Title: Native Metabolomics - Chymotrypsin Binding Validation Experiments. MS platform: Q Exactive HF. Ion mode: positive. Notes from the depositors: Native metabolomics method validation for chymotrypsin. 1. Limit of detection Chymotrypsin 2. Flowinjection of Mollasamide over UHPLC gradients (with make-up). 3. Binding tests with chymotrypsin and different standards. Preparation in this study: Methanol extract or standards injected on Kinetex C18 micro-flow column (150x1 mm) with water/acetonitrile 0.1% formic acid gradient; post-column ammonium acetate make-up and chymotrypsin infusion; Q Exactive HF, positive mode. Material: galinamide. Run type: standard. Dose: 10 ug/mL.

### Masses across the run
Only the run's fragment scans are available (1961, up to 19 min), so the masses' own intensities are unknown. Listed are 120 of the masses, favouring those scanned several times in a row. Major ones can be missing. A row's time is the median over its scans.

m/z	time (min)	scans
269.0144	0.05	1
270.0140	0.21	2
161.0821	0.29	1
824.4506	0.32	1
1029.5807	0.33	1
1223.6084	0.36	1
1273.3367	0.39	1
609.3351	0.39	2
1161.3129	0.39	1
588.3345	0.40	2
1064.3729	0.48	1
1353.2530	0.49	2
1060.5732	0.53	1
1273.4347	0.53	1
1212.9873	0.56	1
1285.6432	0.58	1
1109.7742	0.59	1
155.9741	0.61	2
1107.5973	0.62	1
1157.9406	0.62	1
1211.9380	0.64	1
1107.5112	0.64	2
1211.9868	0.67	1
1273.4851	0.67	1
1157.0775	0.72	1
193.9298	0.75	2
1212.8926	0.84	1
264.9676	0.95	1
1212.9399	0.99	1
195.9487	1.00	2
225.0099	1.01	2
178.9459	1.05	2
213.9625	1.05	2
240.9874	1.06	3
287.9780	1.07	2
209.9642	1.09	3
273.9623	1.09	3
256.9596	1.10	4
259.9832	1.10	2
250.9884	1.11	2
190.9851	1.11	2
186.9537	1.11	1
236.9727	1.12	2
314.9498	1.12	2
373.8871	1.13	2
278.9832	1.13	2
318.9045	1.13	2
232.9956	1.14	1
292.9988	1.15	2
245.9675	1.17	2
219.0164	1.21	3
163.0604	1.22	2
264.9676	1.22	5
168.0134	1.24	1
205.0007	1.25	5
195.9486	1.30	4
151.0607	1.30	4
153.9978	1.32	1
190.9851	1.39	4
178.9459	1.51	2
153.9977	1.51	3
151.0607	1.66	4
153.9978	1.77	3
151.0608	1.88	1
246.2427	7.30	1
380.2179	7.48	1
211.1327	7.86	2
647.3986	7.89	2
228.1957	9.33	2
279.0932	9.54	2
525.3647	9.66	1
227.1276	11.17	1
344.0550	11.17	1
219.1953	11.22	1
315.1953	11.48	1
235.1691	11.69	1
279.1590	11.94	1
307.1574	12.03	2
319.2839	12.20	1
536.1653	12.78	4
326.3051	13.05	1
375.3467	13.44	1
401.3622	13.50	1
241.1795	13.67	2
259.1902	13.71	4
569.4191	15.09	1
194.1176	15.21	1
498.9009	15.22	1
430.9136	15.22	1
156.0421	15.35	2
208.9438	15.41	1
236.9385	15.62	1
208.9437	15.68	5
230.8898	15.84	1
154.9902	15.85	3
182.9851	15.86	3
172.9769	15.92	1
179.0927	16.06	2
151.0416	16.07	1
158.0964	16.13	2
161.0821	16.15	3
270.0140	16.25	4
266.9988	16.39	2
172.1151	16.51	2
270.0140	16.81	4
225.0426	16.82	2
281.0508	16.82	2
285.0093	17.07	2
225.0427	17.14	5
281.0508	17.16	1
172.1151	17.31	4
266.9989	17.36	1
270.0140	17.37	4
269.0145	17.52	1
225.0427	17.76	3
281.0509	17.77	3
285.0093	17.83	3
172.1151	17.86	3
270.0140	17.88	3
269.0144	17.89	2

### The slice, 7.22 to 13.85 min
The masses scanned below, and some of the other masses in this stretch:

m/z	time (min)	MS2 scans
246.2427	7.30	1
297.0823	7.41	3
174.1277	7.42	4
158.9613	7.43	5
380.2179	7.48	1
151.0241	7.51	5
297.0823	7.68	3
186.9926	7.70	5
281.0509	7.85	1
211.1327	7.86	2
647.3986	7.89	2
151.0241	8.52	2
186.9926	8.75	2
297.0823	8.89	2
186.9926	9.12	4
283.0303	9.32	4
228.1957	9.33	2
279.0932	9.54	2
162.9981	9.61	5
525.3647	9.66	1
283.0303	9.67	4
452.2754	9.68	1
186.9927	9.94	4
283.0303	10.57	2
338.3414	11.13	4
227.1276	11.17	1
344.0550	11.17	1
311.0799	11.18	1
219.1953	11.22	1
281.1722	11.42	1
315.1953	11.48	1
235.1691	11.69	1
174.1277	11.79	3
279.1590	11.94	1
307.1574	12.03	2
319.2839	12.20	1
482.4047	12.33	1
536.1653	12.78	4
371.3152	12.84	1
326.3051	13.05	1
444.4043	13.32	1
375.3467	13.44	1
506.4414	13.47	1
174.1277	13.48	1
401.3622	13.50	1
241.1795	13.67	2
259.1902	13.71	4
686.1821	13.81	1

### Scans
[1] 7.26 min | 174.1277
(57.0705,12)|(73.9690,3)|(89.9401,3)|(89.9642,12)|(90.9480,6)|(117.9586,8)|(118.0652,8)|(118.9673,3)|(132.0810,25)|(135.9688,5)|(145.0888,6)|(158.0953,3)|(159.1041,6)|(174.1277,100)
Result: Likely 2,2,4-Trimethyl-1,2-dihydroquinoline, CC1=CC(C)(C)Nc2ccccc21 (C12H15N, [M+H]+).
Possible structures for C12H15N [M+H]+ (probability): 74% 2,2,4-Trimethyl-1,2-dihydroquinoline, CC1=CC(C)(C)Nc2ccccc21; 6% 3-tert-butyl-1H-indole, CC(C)(C)c1c[nH]c2ccccc12; 4% 2-tert-butyl-3H-indole, CC(C)(C)C1=Nc2ccccc2C1; 16% something else
Peak formulas, by exact mass: 174.1277 C12H16N+ precursor; 159.1041 C11H13N+•; 145.0888 C10H11N+•; 132.0810 C9H10N+ loss of C3H6; 118.0652 C8H8N+ loss of C4H8; 57.0705 C4H9+

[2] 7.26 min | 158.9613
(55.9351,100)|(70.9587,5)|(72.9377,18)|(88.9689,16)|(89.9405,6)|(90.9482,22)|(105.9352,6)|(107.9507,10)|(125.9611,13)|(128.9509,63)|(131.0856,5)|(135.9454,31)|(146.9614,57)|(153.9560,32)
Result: Likely salt cluster ion.

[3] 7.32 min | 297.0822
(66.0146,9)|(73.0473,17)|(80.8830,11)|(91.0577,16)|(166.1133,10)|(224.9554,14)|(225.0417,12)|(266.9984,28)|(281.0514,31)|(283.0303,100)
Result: Probably not a sample metabolite as such: iron adduct ion, FeC10H25O4S+.

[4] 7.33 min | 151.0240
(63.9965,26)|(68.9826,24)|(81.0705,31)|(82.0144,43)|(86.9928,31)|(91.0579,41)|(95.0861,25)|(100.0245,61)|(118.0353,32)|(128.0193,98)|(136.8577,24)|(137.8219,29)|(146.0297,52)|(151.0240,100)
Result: Formula: undetermined. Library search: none.

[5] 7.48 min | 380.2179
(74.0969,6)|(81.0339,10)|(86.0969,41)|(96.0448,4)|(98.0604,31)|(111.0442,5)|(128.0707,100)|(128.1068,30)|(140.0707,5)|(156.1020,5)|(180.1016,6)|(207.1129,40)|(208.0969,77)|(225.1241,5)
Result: Ranked ion formulas (unconfirmed): C19H30N3O5+ 0.80. The first would be C19H29N3O5 as [M+H]+. Under C19H30N3O5+: assigned product ions: 225.1241 C11H17N2O3+, 208.0969 C11H14NO3+, 207.1129 C11H15N2O2+, 180.1016 C10H14NO2+, 156.1020 C8H14NO2+, 140.0707 C7H10NO2+, 128.1068 C7H14NO+, 128.0707 C6H10NO2+, 111.0442 C6H7O2+, 98.0604 C5H8NO+, 96.0448 C5H6NO+, 86.0969 C5H12N+, 81.0339 C5H5O+, 74.0969 C4H12N+. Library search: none.

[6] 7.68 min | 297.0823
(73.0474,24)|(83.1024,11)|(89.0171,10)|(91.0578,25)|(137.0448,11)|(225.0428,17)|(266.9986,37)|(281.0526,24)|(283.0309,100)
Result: Probably not a sample metabolite as such: iron adduct ion, FeC10H25O4S+.

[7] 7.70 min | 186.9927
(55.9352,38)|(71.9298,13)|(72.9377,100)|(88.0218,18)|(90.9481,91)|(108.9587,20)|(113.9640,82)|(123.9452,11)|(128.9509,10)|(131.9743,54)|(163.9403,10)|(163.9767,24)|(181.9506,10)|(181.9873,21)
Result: Likely inorganic or metal-containing ion.

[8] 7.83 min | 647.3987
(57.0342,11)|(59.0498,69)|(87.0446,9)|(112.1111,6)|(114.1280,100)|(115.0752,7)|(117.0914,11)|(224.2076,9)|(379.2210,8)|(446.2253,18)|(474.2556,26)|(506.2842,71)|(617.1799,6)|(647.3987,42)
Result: By mass alone: 117.0914 C6H13O2+, 115.0752 C6H11O2+, 114.1280 C7H16N+, 87.0446 C4H7O2+. Formula: undetermined. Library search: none.

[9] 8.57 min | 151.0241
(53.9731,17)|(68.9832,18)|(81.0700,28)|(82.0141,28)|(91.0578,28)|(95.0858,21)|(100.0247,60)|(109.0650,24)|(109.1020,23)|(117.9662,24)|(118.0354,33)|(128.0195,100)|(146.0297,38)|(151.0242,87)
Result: Formula: undetermined. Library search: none.

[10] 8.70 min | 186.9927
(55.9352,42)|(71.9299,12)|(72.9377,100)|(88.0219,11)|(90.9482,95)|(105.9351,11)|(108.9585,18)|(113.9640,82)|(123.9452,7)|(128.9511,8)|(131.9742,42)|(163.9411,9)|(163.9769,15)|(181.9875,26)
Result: Likely inorganic or metal-containing ion.

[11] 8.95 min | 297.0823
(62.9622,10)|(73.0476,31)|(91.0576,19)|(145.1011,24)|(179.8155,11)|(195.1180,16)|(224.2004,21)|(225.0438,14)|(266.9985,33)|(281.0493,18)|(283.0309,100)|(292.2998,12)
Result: Probably not a sample metabolite as such: iron adduct ion, FeC10H25O4S+.

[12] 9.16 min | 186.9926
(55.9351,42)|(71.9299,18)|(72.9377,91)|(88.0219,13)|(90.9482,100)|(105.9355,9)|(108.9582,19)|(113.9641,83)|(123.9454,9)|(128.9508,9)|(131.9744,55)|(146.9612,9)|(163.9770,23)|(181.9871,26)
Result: Likely inorganic or metal-containing ion.

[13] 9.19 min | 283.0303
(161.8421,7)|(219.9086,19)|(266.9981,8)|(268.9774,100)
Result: Likely inorganic or metal-containing ion.

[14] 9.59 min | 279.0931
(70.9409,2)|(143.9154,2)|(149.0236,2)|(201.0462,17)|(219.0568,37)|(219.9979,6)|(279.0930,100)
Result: Ion formula probably C18H16OP+.

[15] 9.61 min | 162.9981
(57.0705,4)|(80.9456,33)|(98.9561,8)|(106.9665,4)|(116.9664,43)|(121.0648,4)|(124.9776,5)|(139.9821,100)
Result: Likely inorganic or metal-containing ion.

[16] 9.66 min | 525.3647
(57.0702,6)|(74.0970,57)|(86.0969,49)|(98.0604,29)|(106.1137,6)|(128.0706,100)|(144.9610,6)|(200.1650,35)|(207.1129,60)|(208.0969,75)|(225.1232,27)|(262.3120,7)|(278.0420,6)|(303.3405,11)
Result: By mass alone: 128.0706 C6H10NO2+, 98.0604 C5H8NO+, 86.0969 C5H12N+, 74.0970 C4H12N+, 57.0702 C4H9+. Commonly read as 86.0969 (leucine or isoleucine immonium), though other structures fit. Ranked ion formulas (unconfirmed): C27H49N4O6+ 0.33. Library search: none.

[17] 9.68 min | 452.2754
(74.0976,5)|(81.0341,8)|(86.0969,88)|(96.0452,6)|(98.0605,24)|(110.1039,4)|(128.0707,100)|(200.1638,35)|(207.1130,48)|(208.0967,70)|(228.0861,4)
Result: By mass alone: 128.0707 C6H10NO2+, 98.0605 C5H8NO+, 86.0969 C5H12N+, 81.0341 C5H5O+. Commonly read as 86.0969 (leucine or isoleucine immonium), though other structures fit. Formula: undetermined. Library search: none.

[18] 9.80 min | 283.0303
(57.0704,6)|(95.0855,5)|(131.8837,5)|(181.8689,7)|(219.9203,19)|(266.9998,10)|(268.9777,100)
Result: By mass alone: 57.0704 C4H9+. Formula: undetermined. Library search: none.

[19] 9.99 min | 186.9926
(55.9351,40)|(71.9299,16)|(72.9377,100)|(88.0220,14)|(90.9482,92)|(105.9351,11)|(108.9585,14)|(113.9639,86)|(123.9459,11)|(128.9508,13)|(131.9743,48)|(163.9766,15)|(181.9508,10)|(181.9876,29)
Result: Likely inorganic or metal-containing ion.

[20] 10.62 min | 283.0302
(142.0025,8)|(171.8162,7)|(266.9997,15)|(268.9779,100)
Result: Likely inorganic or metal-containing ion.

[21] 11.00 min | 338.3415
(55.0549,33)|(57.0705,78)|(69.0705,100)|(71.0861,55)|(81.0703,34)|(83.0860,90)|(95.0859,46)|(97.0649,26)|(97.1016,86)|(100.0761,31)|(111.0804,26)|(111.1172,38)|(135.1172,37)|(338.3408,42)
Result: Ion C22H44NO+, likely [M+H]+ of C22H43NO; structure open.
Peak formulas, by exact mass: 338.3408 C22H44NO+ precursor; 135.1172 C10H15+; 111.1172 C8H15+; 111.0804 C7H11O+; 100.0761 C5H10NO+; 97.1016 C7H13+; 97.0649 C6H9O+; 95.0859 C7H11+; 83.0860 C6H11+; 81.0703 C6H9+; 71.0861 C5H11+; 69.0705 C5H9+; 57.0705 C4H9+; 55.0549 C4H7+

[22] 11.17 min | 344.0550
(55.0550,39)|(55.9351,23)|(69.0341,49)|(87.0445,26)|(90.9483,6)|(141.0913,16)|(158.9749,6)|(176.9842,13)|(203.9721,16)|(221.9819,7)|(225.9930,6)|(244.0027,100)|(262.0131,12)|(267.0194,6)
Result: Probably not a sample metabolite as such: iron adduct ion, FeC13H20O7+.

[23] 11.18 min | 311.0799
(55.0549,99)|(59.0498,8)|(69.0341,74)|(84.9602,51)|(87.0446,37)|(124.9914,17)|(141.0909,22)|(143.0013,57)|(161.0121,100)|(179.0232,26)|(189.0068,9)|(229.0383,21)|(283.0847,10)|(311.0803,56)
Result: By mass alone: 87.0446 C4H7O2+, 69.0341 C4H5O+, 59.0498 C3H7O+. Formula: undetermined. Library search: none.

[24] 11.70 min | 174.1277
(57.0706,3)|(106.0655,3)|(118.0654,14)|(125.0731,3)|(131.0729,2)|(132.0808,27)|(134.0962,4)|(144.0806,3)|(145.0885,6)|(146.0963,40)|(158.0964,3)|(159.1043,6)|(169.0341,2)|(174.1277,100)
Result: Likely 2,2,4-Trimethyl-1,2-dihydroquinoline, CC1=CC(C)(C)Nc2ccccc21 (C12H15N, [M+H]+). Likely class: Quinolines and derivatives.
Possible structures for C12H15N [M+H]+ (probability): 83% 2,2,4-Trimethyl-1,2-dihydroquinoline, CC1=CC(C)(C)Nc2ccccc21; 17% something else
Peak formulas, by exact mass: 174.1277 C12H16N+ precursor; 159.1043 C11H13N+•; 158.0964 C11H12N+ loss of CH4; 146.0963 C10H12N+ loss of C2H4; 145.0885 C10H11N+•; 144.0806 C10H10N+ loss of C2H6; 134.0962 C9H12N+ loss of C3H4; 132.0808 C9H10N+ loss of C3H6; 118.0654 C8H8N+ loss of C4H8; 106.0655 C7H8N+ loss of C5H8; 57.0706 C4H9+

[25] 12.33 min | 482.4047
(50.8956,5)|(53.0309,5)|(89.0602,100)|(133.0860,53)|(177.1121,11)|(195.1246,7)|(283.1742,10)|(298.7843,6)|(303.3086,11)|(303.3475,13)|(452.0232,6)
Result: Ion C25H56NO7+, likely [M+NH4]+ of C25H52O7; structure open. A better scan would help confirm this.
Possible structures for C25H52O7 [M+NH4]+ (probability): 17% CCCCCCCCCCCCCOCCOCCOCCOCCOCCOCCO; 10% CCCCCCCCCCCC(C)OCCOCCOCCOCCOCCOCCO (in silico); 3% CC(C)CCCCCCCCCCOCCOCCOCCOCCOCCOCCO; 70% something else

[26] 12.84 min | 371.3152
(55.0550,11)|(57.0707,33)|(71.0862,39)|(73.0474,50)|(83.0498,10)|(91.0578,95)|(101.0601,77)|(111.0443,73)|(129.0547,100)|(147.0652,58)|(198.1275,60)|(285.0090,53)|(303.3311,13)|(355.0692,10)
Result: [M+H]+ of C22H42O4; a weak lead is Di(2-ethylhexyl) adipate, CCCCC(CC)COC(=O)CCCCC(=O)OCC(CC)CCCC or something close to it.
Possible structures for C22H42O4 [M+H]+ (probability): 31% Di(2-ethylhexyl) adipate, CCCCC(CC)COC(=O)CCCCC(=O)OCC(CC)CCCC; 9% Dioctyl adipate, CCCCCCCCOC(=O)CCCCC(=O)OCCCCCCCC; 60% something else
Peak formulas, by exact mass: 147.0652 C6H11O4+; 129.0547 C6H9O3+; 111.0443 C6H7O2+; 101.0601 C5H9O2+; 83.0498 C5H7O+; 71.0862 C5H11+; 57.0707 C4H9+; 55.0550 C4H7+

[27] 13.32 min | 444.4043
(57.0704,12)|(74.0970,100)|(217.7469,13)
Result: Ion formula probably C26H54NO4+.
Possible structures for C26H53NO4 [M+H]+ (probability): 22% (1-hydroxy-3-octadecoxypropan-2-yl) N-butylcarbamate, CCCCCCCCCCCCCCCCCCOCC(CO)OC(=O)NCCCC; 78% something else
Peak formulas, by exact mass: 74.0970 C4H12N+; 57.0704 C4H9+

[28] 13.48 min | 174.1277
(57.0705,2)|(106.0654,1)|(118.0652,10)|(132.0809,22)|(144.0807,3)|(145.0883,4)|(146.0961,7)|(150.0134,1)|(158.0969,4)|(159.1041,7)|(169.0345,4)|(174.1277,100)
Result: Likely 2,2,4-Trimethyl-1,2-dihydroquinoline, CC1=CC(C)(C)Nc2ccccc21 (C12H15N, [M+H]+).
Possible structures for C12H15N [M+H]+ (probability): 86% 2,2,4-Trimethyl-1,2-dihydroquinoline, CC1=CC(C)(C)Nc2ccccc21; 14% something else
Peak formulas, by exact mass: 174.1277 C12H16N+ precursor; 159.1041 C11H13N+•; 158.0969 C11H12N+ loss of CH4; 146.0961 C10H12N+ loss of C2H4; 145.0883 C10H11N+•; 144.0807 C10H10N+ loss of C2H6; 132.0809 C9H10N+ loss of C3H6; 118.0652 C8H8N+ loss of C4H8; 106.0654 C7H8N+ loss of C5H8; 57.0705 C4H9+

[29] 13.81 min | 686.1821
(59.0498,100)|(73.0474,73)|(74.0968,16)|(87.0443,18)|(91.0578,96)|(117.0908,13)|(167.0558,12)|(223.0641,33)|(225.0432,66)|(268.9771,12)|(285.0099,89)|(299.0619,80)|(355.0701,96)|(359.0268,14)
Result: By mass alone: 87.0443 C4H7O2+, 74.0968 C4H12N+. Formula: undetermined. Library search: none.

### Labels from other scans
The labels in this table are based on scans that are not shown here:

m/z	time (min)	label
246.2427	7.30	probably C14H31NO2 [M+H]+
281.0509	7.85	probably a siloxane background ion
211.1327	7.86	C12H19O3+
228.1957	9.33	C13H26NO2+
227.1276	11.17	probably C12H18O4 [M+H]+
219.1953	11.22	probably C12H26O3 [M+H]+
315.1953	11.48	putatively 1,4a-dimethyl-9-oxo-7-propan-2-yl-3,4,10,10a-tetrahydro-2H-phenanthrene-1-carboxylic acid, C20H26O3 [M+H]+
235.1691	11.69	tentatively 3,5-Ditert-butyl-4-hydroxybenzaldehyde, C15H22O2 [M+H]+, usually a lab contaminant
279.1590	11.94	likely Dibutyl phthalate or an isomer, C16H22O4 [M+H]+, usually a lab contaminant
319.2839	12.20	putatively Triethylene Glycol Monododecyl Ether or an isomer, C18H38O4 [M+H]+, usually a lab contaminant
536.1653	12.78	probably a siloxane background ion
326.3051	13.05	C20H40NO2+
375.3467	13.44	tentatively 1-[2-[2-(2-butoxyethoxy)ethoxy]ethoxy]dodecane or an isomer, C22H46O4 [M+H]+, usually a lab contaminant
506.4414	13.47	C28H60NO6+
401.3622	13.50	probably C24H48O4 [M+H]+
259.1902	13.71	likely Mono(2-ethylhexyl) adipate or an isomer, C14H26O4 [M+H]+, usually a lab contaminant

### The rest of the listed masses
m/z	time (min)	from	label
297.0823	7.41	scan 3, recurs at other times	probably an iron adduct ion (perhaps background, or a peak's tail)
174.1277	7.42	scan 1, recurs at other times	likely 2,2,4-Trimethyl-1,2-dihydroquinoline, C12H15N [M+H]+, usually a lab contaminant (perhaps background, or a peak's tail)
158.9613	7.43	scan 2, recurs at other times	probably a salt cluster ion (perhaps background, or a peak's tail)
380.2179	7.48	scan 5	not assigned
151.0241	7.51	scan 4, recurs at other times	not assigned (perhaps background, or a peak's tail)
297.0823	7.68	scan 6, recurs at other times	probably an iron adduct ion (perhaps background, or a peak's tail)
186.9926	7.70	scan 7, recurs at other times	probably an inorganic or metal-containing ion (perhaps background, or a peak's tail)
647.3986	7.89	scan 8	not assigned
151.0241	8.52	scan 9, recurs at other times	not assigned (perhaps background, or a peak's tail)
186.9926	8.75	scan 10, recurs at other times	probably an inorganic or metal-containing ion (perhaps background, or a peak's tail)
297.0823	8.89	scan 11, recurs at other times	probably an iron adduct ion (perhaps background, or a peak's tail)
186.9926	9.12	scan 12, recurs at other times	probably an inorganic or metal-containing ion (perhaps background, or a peak's tail)
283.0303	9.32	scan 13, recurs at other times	probably an inorganic or metal-containing ion (perhaps background, or a peak's tail)
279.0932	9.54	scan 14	tentatively C18H16OP+
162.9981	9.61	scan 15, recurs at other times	probably an inorganic or metal-containing ion (perhaps background, or a peak's tail)
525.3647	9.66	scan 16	not assigned
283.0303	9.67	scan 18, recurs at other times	not assigned (perhaps background, or a peak's tail)
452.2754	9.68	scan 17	not assigned
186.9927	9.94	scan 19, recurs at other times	probably an inorganic or metal-containing ion (perhaps background, or a peak's tail)
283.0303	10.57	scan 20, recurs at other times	probably an inorganic or metal-containing ion (perhaps background, or a peak's tail)
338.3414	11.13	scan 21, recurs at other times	probably C22H43NO [M+H]+ (perhaps background, or a peak's tail)
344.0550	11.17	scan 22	probably an iron adduct ion
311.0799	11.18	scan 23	not assigned
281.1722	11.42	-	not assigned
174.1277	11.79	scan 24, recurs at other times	likely 2,2,4-Trimethyl-1,2-dihydroquinoline, C12H15N [M+H]+, usually a lab contaminant (perhaps background, or a peak's tail)
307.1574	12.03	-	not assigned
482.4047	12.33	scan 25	probably C25H52O7 [M+NH4]+
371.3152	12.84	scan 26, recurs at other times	tentatively Di(2-ethylhexyl) adipate or an isomer, C22H42O4 [M+H]+, usually a lab contaminant (perhaps background, or a peak's tail)
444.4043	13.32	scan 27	tentatively C26H54NO4+
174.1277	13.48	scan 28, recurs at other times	likely 2,2,4-Trimethyl-1,2-dihydroquinoline, C12H15N [M+H]+, usually a lab contaminant (perhaps background, or a peak's tail)
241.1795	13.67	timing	probably [M+H-H2O]+ of the molecule that gives 259.1902 (likely Mono(2-ethylhexyl) adipate or an isomer), usually a lab contaminant
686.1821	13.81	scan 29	not assigned

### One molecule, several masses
- At 13.71 min, 2 masses probably come from one molecule, likely Mono(2-ethylhexyl) adipate or an isomer (C14H26O4), usually a lab contaminant: 259.1902 [M+H]+ and 241.1795 [M+H-H2O]+.